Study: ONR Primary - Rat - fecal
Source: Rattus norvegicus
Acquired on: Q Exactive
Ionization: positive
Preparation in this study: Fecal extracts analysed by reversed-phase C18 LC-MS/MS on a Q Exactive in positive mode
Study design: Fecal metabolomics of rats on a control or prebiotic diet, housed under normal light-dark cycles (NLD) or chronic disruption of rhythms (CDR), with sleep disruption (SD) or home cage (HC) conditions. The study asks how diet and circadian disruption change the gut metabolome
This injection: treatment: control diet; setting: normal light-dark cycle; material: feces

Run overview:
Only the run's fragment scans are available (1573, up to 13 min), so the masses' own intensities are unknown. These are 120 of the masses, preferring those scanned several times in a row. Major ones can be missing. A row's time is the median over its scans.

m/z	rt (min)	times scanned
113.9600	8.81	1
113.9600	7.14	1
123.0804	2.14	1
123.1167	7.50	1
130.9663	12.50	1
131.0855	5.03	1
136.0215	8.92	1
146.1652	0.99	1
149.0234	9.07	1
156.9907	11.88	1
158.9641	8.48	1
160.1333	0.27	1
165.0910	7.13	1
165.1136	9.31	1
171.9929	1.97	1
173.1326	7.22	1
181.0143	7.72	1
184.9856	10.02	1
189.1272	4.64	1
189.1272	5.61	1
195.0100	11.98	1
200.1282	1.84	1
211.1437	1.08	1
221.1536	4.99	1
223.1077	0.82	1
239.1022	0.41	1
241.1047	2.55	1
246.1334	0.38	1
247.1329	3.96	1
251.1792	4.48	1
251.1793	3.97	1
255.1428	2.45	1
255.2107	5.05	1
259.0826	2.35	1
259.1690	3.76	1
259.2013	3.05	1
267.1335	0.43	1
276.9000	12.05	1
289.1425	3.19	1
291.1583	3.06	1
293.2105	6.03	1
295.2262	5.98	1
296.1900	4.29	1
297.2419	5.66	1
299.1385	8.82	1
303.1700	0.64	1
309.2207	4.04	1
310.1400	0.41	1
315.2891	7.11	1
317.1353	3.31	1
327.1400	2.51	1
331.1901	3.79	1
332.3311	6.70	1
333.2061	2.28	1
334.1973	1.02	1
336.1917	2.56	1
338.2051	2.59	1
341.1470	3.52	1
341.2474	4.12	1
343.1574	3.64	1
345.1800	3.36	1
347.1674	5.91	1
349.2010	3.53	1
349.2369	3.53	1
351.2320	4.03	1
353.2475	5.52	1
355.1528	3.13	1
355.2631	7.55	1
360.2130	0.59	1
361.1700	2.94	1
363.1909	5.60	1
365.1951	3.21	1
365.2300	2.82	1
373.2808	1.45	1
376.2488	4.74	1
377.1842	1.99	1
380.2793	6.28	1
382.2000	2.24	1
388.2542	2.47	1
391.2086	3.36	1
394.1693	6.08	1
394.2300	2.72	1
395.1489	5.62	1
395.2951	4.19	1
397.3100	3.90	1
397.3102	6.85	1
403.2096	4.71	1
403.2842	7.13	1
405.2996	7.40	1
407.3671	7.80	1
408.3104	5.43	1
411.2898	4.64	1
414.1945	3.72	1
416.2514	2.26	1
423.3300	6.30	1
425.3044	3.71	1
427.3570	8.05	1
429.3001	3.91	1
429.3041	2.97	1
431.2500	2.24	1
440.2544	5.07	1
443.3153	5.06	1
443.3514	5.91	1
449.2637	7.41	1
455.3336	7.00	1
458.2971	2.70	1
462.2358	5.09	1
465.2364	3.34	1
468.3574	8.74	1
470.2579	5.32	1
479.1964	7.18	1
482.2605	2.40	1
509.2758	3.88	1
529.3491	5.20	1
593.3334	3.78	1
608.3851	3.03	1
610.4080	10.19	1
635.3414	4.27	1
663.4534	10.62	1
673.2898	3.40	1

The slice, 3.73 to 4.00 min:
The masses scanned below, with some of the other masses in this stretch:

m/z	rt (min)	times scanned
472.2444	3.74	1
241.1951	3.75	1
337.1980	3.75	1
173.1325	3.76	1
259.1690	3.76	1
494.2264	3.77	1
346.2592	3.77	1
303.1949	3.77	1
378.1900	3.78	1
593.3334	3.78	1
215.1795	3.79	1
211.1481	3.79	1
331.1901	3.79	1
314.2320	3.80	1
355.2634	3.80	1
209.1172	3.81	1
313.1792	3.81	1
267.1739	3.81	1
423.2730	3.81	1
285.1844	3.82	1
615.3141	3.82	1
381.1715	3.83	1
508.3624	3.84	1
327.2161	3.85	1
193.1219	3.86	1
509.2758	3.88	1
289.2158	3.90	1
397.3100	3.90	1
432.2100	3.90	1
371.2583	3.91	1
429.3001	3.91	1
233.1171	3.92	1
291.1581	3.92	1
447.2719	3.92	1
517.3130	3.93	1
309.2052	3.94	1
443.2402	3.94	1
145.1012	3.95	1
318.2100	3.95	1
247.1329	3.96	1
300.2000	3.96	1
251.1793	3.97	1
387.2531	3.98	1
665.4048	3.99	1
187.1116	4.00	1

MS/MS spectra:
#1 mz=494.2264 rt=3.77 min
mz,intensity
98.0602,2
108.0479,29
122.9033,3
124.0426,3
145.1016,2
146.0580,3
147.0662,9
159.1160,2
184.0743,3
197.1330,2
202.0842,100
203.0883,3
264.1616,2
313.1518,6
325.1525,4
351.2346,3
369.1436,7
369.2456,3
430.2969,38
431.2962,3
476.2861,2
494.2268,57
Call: Best ion formula, uncertain: C25H33N3NaO6+. Another ion of the same compound would help confirm this. (p = 0.85).
Peaks: 147.0662 C6H11O4+; 202.0842 C10H13NNaO2+; 313.1518 C16H22N2NaO3+ (loss of C9H11NO3); 325.1525 C17H22N2NaO3+ (loss of C8H11NO3); 494.2268 precursor

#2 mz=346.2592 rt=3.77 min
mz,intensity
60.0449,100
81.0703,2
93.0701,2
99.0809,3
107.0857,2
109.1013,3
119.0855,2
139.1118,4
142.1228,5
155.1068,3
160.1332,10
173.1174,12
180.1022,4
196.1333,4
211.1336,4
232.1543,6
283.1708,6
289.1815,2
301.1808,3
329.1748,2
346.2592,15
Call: Best ion formula, uncertain: C18H36NO5+. This scan alone may not settle the call. (p = 0.71).
Peaks: 60.0449 C2H6NO+; 142.1228 C8H16NO+; 160.1332 C8H18NO2+ (loss of C10H18O3); 173.1174 C9H17O3+ (loss of C9H19NO2); 180.1022 C10H14NO2+; 232.1543 C11H22NO4+ (loss of C7H14O); 346.2592 precursor

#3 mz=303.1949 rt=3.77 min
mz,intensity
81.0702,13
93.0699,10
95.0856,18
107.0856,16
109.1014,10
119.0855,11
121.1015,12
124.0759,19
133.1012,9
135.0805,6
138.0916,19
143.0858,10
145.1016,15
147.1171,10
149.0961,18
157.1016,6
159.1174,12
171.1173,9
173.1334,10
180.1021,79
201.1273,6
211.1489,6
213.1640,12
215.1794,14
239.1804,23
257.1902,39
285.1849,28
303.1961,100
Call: Composition C19H27O3+; not identified further. This scan alone may not settle the call. (p = 0.95).
Peaks: 81.0702 C6H9+; 93.0699 C7H9+; 95.0856 C7H11+; 107.0856 C8H11+ (loss of C11H16O3); 109.1014 C8H13+ (loss of C11H14O3); 119.0855 C9H11+ (loss of C10H16O3); 121.1015 C9H13+ (loss of C10H14O3); 133.1012 C10H13+ (loss of C9H14O3); 135.0805 C9H11O+ (loss of C10H16O2); 143.0858 C11H11+ (loss of C8H16O3); 145.1016 C11H13+ (loss of C8H14O3); 147.1171 C11H15+ (loss of C8H12O3); 149.0961 C10H13O+ (loss of C9H14O2); 157.1016 C12H13+ (loss of C7H14O3); 159.1174 C12H15+ (loss of C7H12O3); 171.1173 C13H15+ (loss of C6H12O3); 173.1334 C13H17+ (loss of C6H10O3); 201.1273 C14H17O+ (loss of C5H10O2); 211.1489 C16H19+ (loss of C3H8O3); 213.1640 C16H21+ (loss of C3H6O3); 215.1794 C16H23+ (loss of C3H4O3); 239.1804 C18H23+ (loss of CH2O2 + H2O); 257.1902 C18H25O+ (loss of CH2O2); 285.1849 C19H25O2+ (loss of H2O); 303.1961 precursor

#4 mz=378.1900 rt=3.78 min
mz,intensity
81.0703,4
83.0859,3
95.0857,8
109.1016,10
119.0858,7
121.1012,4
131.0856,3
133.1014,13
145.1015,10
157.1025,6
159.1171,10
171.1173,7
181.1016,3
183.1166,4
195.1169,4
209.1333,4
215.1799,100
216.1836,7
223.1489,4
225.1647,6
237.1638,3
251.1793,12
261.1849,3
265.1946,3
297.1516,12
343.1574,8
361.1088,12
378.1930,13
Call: Tentative formulas, best first: C20H28NO6+ 0.14. Small ions: 171.1173 C13H15+, 159.1171 C12H15+, 145.1015 C11H13+, 133.1014 C10H13+, 119.0858 C9H11+, 109.1016 C8H13+, 95.0857 C7H11+.

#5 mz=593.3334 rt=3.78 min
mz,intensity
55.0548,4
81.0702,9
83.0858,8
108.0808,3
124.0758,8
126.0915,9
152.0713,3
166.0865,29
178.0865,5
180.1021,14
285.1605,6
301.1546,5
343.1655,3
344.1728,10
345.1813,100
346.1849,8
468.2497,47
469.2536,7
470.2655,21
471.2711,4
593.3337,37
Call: [M+H]+ of C33H44N4O6; best candidate, uncertain: Urobilinogen, CCC1=C(C)C(Cc2[nH]c(Cc3[nH]c(CC4NC(=O)C(C)=C4CC)c(C)c3CCC(=O)O)c(CCC(=O)O)c2C)NC1=O. (p = 0.54). Class: Tetrapyrroles and derivatives.
Peaks: 55.0548 C4H7+; 81.0702 C6H9+; 83.0858 C6H11+; 124.0758 C7H10NO+; 126.0915 C7H12NO+; 166.0865 C9H12NO2+; 178.0865 C10H12NO2+; 180.1021 C10H14NO2+; 285.1605 C17H21N2O2+; 301.1546 C17H21N2O3+; 344.1728 C19H24N2O4+•; 345.1813 C19H25N2O4+; 468.2497 C26H34N3O5+ (loss of C7H11NO); 470.2655 C26H36N3O5+ (loss of C7H9NO); 593.3337 precursor
Structure candidates for C33H44N4O6 [M+H]+, most likely first: 0.54 Urobilinogen, CCC1=C(C)C(Cc2[nH]c(Cc3[nH]c(CC4NC(=O)C(C)=C4CC)c(C)c3CCC(=O)O)c(CCC(=O)O)c2C)NC1=O; 0.46 other

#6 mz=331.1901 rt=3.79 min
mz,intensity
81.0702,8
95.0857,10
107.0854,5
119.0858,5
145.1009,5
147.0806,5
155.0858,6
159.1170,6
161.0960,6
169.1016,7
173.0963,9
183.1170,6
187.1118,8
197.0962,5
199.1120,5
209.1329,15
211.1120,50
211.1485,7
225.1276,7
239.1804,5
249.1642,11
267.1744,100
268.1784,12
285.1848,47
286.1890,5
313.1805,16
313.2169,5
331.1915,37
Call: Tentatively 15-Hydroxy-7-oxodehydroabietic acid, CC(C)(O)c1ccc2c(c1)C(=O)CC1C(C)(C(=O)O)CCCC21C or a related isomer (C20H26O4, [M+H]+). (p = 0.66). Class: Prenol lipids.
Peaks: 81.0702 C6H9+; 95.0857 C7H11+; 107.0854 C8H11+; 119.0858 C9H11+; 145.1009 C11H13+ (loss of C9H14O4); 147.0806 C10H11O+ (loss of C10H16O3); 155.0858 C12H11+ (loss of C8H16O4); 159.1170 C12H15+ (loss of C8H12O4); 161.0960 C11H13O+ (loss of C9H14O3); 169.1016 C13H13+ (loss of C7H14O4); 173.0963 C12H13O+ (loss of C8H14O3); 183.1170 C14H15+ (loss of C6H12O4); 187.1118 C13H15O+ (loss of C7H12O3); 197.0962 C14H13O+ (loss of C6H14O3); 199.1120 C14H15O+ (loss of C6H12O3); 209.1329 C16H17+ (loss of C4H10O4); 211.1120 C15H15O+ (loss of C5H12O3); 211.1485 C16H19+ (loss of C4H8O4); 225.1276 C16H17O+ (loss of C4H10O3); 239.1804 C18H23+ (loss of C2H4O4); 249.1642 C19H21+; 267.1744 C19H23O+ (loss of CH2O2 + H2O); 285.1848 C19H25O2+ (loss of CH2O2); 313.1805 C20H25O3+ (loss of H2O); 331.1915 precursor
Structure candidates for C20H26O4 [M+H]+, most likely first: 0.24 15-Hydroxy-7-oxodehydroabietic acid, CC(C)(O)c1ccc2c(c1)C(=O)CC1C(C)(C(=O)O)CCCC21C; 0.12 C=C(CO)c1ccc2c(c1)C(O)CC1C(C)(C(=O)O)CCCC21C; 0.64 other

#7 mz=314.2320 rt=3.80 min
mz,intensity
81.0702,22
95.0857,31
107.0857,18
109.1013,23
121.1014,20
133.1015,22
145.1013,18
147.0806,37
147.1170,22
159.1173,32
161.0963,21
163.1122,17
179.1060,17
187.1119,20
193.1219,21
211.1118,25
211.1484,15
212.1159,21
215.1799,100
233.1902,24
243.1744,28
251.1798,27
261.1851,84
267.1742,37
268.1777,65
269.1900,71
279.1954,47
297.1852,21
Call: Likely formula C17H28O4 ([M+NH4]+, ion C17H32NO4+). (p = 0.87).
Peaks: 81.0702 C6H9+; 95.0857 C7H11+; 107.0857 C8H11+; 109.1013 C8H13+; 121.1014 C9H13+ (loss of C8H19NO4); 133.1015 C10H13+; 145.1013 C11H13+; 147.0806 C10H11O+; 147.1170 C11H15+; 159.1173 C12H15+; 161.0963 C11H13O+; 163.1122 C11H15O+; 211.1484 C16H19+; 215.1799 C16H23+; 233.1902 C16H25O+; 243.1744 C17H23O+; 261.1851 C17H25O2+ (loss of 2 H2O + NH3); 279.1954 C17H27O3+ (loss of H2O + NH3)

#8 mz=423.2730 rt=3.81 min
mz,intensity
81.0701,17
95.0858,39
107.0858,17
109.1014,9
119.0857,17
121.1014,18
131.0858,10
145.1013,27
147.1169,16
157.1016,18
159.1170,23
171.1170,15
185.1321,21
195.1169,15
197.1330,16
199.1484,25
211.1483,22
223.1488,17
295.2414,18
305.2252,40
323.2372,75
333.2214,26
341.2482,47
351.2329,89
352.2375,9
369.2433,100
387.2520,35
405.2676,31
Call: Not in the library, but it fragments like 3a-7,12-diketo-cholanic-acid (CC(CCC(=O)O)C1CCC2C3C(=O)CC4CC(O)CCC4(C)C3CC(=O)C12C) offset by +18.0106 = +H2O. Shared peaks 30, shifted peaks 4. Ion formula C24H39O6+. Most simply water added: a hydrated form, or a less dehydrated ion of the same compound, position undetermined. The link is tentative.
Peaks: 95.0858 C7H11+; 107.0858 C8H11+; 109.1014 C8H13+; 119.0857 C9H11+; 121.1014 C9H13+; 131.0858 C10H11+; 145.1013 C11H13+; 147.1169 C11H15+; 157.1016 C12H13+; 159.1170 C12H15+; 171.1170 C13H15+; 185.1321 C14H17+; 195.1169 C15H15+; 197.1330 C15H17+; 199.1484 C15H19+; 211.1483 C16H19+; 223.1488 C17H19+; 323.2372 C23H31O+; 333.2214 C24H29O+; 341.2482 C23H33O2+; 351.2329 C24H31O2+; 369.2433 C24H33O3+ (loss of 3 H2O); 387.2520 C24H35O4+ (loss of 2 H2O)

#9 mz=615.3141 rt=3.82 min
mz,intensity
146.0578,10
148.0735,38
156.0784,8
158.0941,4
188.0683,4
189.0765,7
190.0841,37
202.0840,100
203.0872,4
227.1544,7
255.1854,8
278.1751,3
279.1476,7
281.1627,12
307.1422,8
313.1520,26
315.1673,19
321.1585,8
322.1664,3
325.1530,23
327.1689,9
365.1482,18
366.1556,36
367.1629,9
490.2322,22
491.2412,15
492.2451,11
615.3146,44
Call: Appears at about the same time as scan 5, and the two masses fit one molecule, C33H44N4O6, as [M+H]+ there and [M+Na]+ here. [M+Na]+ of C33H44N4O6; best candidate, uncertain: Urobilinogen, CCC1=C(C)C(Cc2[nH]c(Cc3[nH]c(CC4NC(=O)C(C)=C4CC)c(C)c3CCC(=O)O)c(CCC(=O)O)c2C)NC1=O. (p = 0.64). Class: Tetrapyrroles and derivatives.
Peaks: 146.0578 C7H9NNaO+; 148.0735 C7H11NNaO+; 156.0784 C9H11NNa+; 188.0683 C9H11NNaO2+; 190.0841 C9H13NNaO2+; 202.0840 C10H13NNaO2+; 227.1544 C15H19N2+; 255.1854 C17H23N2+; 279.1476 C16H20N2NaO+; 281.1627 C16H22N2NaO+; 307.1422 C17H20N2NaO2+; 321.1585 C18H22N2NaO2+; 325.1530 C17H22N2NaO3+; 327.1689 C17H24N2NaO3+; 365.1482 C19H22N2NaO4+; 366.1556 C19H23N2NaO4+•; 490.2322 C26H33N3NaO5+ (loss of C7H11NO); 491.2412 C28H36NaO6+ (loss of C5H8N4); 615.3146 precursor
Structure candidates for C33H44N4O6 [M+Na]+, most likely first: 0.64 Urobilinogen, CCC1=C(C)C(Cc2[nH]c(Cc3[nH]c(CC4NC(=O)C(C)=C4CC)c(C)c3CCC(=O)O)c(CCC(=O)O)c2C)NC1=O; 0.04 CCC1=C(C)C(Cc2[nH]c(Cc3[nH]c(CC4NC(=O)C(CC)=C4C)c(C)c3CCC(=O)O)c(CCC(=O)O)c2C)NC1=O; 0.32 other

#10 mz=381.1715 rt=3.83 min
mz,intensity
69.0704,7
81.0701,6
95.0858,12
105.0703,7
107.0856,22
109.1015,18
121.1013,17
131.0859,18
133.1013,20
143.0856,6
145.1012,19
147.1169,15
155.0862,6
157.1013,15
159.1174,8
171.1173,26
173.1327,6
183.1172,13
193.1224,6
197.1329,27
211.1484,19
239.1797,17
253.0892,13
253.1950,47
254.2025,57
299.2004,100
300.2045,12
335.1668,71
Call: Tentative formulas, best first: C20H29O5S+ 0.41. Neutral losses: CH2O2 to 335.1668. Small ions: 173.1327 C13H17+, 171.1173 C13H15+, 159.1174 C12H15+, 157.1013 C12H13+, 155.0862 C12H11+, 147.1169 C11H15+, 145.1012 C11H13+, 143.0856 C11H11+, 133.1013 C10H13+, 131.0859 C10H11+, 121.1013 C9H13+, 109.1015 C8H13+, 107.0856 C8H11+, 105.0703 C8H9+, 95.0858 C7H11+, 81.0701 C6H9+, 69.0704 C5H9+.

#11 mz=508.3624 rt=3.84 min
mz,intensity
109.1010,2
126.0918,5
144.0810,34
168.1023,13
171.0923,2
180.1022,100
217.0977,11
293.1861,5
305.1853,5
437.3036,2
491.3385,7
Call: Small ions: 168.1023 C9H14NO2+, 144.0810 C10H10N+, 126.0918 C7H12NO+.

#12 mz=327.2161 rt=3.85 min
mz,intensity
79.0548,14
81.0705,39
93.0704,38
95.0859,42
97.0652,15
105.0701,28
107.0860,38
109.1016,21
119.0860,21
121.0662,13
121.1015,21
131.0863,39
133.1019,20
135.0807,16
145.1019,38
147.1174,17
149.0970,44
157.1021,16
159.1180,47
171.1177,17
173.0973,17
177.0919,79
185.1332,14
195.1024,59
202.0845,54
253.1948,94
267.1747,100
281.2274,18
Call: Best ion formula, uncertain: C18H31O5+. This scan alone may not settle the call. (p = 0.86).
Peaks: 79.0548 C6H7+; 81.0705 C6H9+; 93.0704 C7H9+; 95.0859 C7H11+; 97.0652 C6H9O+; 105.0701 C8H9+; 107.0860 C8H11+; 109.1016 C8H13+; 119.0860 C9H11+; 121.1015 C9H13+; 131.0863 C10H11+; 133.1019 C10H13+ (loss of C8H18O5); 135.0807 C9H11O+ (loss of C9H20O4); 145.1019 C11H13+; 147.1174 C11H15+ (loss of C7H16O5); 149.0970 C10H13O+ (loss of C8H18O4); 157.1021 C12H13+; 159.1180 C12H15+; 171.1177 C13H15+; 173.0973 C12H13O+; 177.0919 C11H13O2+; 195.1024 C11H15O3+ (loss of C7H16O2)

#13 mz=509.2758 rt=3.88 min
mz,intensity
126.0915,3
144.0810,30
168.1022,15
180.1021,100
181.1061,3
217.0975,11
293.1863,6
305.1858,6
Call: Tentative formulas, best first: C28H37N4O5+ 0.32. Small ions: 144.0810 C10H10N+.

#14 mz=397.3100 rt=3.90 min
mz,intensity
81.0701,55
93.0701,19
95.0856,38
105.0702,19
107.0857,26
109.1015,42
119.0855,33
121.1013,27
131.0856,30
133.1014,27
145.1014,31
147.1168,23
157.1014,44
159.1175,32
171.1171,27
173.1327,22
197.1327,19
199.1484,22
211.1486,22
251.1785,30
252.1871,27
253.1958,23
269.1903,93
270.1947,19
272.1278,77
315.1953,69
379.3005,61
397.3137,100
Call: Neutral losses: H2O to 379.3005. Small ions: 173.1327 C13H17+, 171.1171 C13H15+, 159.1175 C12H15+, 157.1014 C12H13+, 147.1168 C11H15+, 145.1014 C11H13+, 133.1014 C10H13+, 131.0856 C10H11+, 121.1013 C9H13+, 119.0855 C9H11+, 109.1015 C8H13+, 107.0857 C8H11+, 105.0702 C8H9+, 95.0856 C7H11+, 93.0701 C7H9+, 81.0701 C6H9+.

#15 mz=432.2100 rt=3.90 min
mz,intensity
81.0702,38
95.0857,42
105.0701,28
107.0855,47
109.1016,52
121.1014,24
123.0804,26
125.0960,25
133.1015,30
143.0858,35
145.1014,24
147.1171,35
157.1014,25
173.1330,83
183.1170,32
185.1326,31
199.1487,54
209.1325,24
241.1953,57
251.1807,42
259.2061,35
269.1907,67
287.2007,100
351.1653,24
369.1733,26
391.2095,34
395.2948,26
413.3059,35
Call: Tentative formulas, best first: C20H31N3NaO6+ 0.15. Small ions: 173.1330 C13H17+, 157.1014 C12H13+, 147.1171 C11H15+, 145.1014 C11H13+, 143.0858 C11H11+, 133.1015 C10H13+, 125.0960 C8H13O+, 123.0804 C8H11O+, 121.1014 C9H13+, 109.1016 C8H13+, 107.0855 C8H11+, 105.0701 C8H9+, 95.0857 C7H11+, 81.0702 C6H9+.

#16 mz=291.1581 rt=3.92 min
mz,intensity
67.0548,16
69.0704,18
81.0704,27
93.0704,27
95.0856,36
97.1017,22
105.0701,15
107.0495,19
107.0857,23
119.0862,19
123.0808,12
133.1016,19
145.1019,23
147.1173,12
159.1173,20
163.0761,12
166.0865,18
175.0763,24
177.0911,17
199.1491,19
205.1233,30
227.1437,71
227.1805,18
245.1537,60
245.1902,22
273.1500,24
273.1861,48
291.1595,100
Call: Best ion formula, uncertain: C17H23O4+. (p = 0.80).
Peaks: 67.0548 C5H7+; 69.0704 C5H9+; 81.0704 C6H9+; 93.0704 C7H9+ (loss of C10H14O4); 95.0856 C7H11+ (loss of C10H12O4); 97.1017 C7H13+ (loss of C10H10O4); 105.0701 C8H9+ (loss of C9H14O4); 107.0495 C7H7O+ (loss of C10H16O3); 107.0857 C8H11+ (loss of C9H12O4); 119.0862 C9H11+ (loss of C8H12O4); 123.0808 C8H11O+ (loss of C9H12O3); 133.1016 C10H13+ (loss of C7H10O4); 145.1019 C11H13+ (loss of C6H10O4); 147.1173 C11H15+ (loss of C6H8O4); 159.1173 C12H15+ (loss of C5H8O4); 163.0761 C10H11O2+ (loss of C7H12O2); 175.0763 C11H11O2+ (loss of C6H12O2); 177.0911 C11H13O2+ (loss of C6H10O2); 199.1491 C15H19+ (loss of C2H4O4); 205.1233 C13H17O2+ (loss of C4H6O2); 227.1437 C16H19O+ (loss of CH2O2 + H2O); 245.1537 C16H21O2+ (loss of CH2O2); 291.1595 precursor

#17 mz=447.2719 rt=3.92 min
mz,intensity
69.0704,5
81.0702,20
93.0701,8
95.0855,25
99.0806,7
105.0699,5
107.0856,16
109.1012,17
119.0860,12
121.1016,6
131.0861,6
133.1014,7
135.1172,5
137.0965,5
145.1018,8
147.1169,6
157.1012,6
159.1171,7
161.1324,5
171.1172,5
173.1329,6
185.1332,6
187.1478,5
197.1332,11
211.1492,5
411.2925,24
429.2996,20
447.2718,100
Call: Likely formula C24H40O6 ([M+Na]+, ion C24H40NaO6+). (p = 0.89). Class: Steroids and steroid derivatives.
Peaks: 69.0704 C5H9+; 81.0702 C6H9+; 93.0701 C7H9+; 95.0855 C7H11+; 99.0806 C6H11O+; 105.0699 C8H9+; 107.0856 C8H11+; 109.1012 C8H13+; 119.0860 C9H11+; 121.1016 C9H13+; 131.0861 C10H11+; 133.1014 C10H13+; 135.1172 C10H15+; 137.0965 C9H13O+; 145.1018 C11H13+; 147.1169 C11H15+; 157.1012 C12H13+; 159.1171 C12H15+; 161.1324 C12H17+; 171.1172 C13H15+; 173.1329 C13H17+; 185.1332 C14H17+; 187.1478 C14H19+; 197.1332 C15H17+; 211.1492 C16H19+; 447.2718 precursor

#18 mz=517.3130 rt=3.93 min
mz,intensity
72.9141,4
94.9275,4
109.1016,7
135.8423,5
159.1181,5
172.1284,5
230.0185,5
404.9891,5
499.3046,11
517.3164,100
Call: Best ion formula, uncertain: C28H46NaO7+.

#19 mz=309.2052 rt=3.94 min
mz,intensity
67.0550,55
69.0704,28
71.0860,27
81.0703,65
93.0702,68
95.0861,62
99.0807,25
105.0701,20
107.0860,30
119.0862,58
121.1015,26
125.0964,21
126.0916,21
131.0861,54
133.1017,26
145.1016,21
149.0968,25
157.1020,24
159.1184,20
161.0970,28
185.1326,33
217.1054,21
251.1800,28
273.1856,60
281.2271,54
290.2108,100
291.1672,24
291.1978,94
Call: Best ion formula, uncertain: C18H29O4+. (p = 0.88).
Peaks: 67.0550 C5H7+; 69.0704 C5H9+; 71.0860 C5H11+; 81.0703 C6H9+; 93.0702 C7H9+; 95.0861 C7H11+; 99.0807 C6H11O+; 105.0701 C8H9+; 107.0860 C8H11+; 119.0862 C9H11+ (loss of C9H18O4); 121.1015 C9H13+ (loss of C9H16O4); 125.0964 C8H13O+ (loss of C10H16O3); 131.0861 C10H11+ (loss of C8H18O4); 133.1017 C10H13+ (loss of C8H16O4); 145.1016 C11H13+ (loss of C7H16O4); 149.0968 C10H13O+ (loss of C8H16O3); 157.1020 C12H13+; 161.0970 C11H13O+ (loss of C7H16O3); 273.1856 C18H25O2+ (loss of 2 H2O)

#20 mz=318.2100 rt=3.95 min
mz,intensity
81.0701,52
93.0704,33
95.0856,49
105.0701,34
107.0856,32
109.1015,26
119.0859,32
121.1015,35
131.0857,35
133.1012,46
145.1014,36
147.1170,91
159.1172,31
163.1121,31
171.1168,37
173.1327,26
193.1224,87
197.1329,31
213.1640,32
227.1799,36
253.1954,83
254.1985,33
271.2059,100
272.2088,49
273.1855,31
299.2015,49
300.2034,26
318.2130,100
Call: Small ions: 109.1015 C8H13+, 107.0856 C8H11+, 105.0701 C8H9+, 95.0856 C7H11+, 93.0704 C7H9+, 81.0701 C6H9+.

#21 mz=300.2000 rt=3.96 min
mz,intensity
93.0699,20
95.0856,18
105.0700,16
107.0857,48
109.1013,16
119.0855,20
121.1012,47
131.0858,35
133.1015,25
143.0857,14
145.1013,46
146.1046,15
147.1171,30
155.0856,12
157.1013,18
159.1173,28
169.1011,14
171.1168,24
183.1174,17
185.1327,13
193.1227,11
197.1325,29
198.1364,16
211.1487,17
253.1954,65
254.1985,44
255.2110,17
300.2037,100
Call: Small ions: 121.1012 C9H13+, 109.1013 C8H13+, 107.0857 C8H11+, 95.0856 C7H11+, 93.0699 C7H9+.

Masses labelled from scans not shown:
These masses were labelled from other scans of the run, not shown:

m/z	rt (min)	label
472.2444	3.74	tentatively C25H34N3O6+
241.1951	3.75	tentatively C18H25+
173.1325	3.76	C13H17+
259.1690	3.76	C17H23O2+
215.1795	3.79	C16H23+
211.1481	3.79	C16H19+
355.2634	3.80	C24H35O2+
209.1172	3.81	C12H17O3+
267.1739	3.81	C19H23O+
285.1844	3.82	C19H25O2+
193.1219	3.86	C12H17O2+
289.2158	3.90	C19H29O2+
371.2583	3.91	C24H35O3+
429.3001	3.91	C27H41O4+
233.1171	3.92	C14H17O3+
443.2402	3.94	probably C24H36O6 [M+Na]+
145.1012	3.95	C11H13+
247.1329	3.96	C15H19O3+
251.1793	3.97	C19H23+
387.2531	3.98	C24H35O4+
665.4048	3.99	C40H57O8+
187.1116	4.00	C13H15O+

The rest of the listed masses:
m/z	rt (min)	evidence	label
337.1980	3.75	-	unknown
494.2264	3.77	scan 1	tentatively C25H33N3NaO6+
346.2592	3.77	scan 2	tentatively C18H36NO5+
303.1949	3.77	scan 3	probably C19H27O3+
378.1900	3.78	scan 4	unknown
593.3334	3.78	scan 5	tentatively Urobilinogen, C33H44N4O6 [M+H]+
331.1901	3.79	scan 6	tentatively 15-Hydroxy-7-oxodehydroabietic acid or an isomer, C20H26O4 [M+H]+
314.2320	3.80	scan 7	probably C17H28O4 [M+NH4]+
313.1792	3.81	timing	probably [M+H-H2O]+ of the molecule that gives 331.1901 (tentatively 15-Hydroxy-7-oxodehydroabietic acid or an isomer)
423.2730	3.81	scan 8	C24H39O6+
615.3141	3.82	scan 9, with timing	probably [M+Na]+ of the molecule that gives 593.3334 (tentatively Urobilinogen)
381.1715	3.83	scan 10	unknown
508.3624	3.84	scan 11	unknown
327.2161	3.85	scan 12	tentatively C18H31O5+
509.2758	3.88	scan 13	unknown
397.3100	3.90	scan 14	unknown
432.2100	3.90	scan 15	unknown
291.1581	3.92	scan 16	tentatively C17H23O4+
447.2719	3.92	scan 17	probably C24H40O6 [M+Na]+
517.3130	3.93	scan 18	tentatively C28H46NaO7+
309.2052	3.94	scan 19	tentatively C18H29O4+
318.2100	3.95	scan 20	unknown
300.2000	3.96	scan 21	unknown

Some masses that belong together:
- At 3.78 min, 2 masses probably come from one molecule, tentatively Urobilinogen (C33H44N4O6): 593.3334 [M+H]+ and 615.3141 [M+Na]+.
- At 3.79 min, 2 masses probably come from one molecule, tentatively 15-Hydroxy-7-oxodehydroabietic acid or an isomer (C20H26O4): 331.1901 [M+H]+ and 313.1792 [M+H-H2O]+.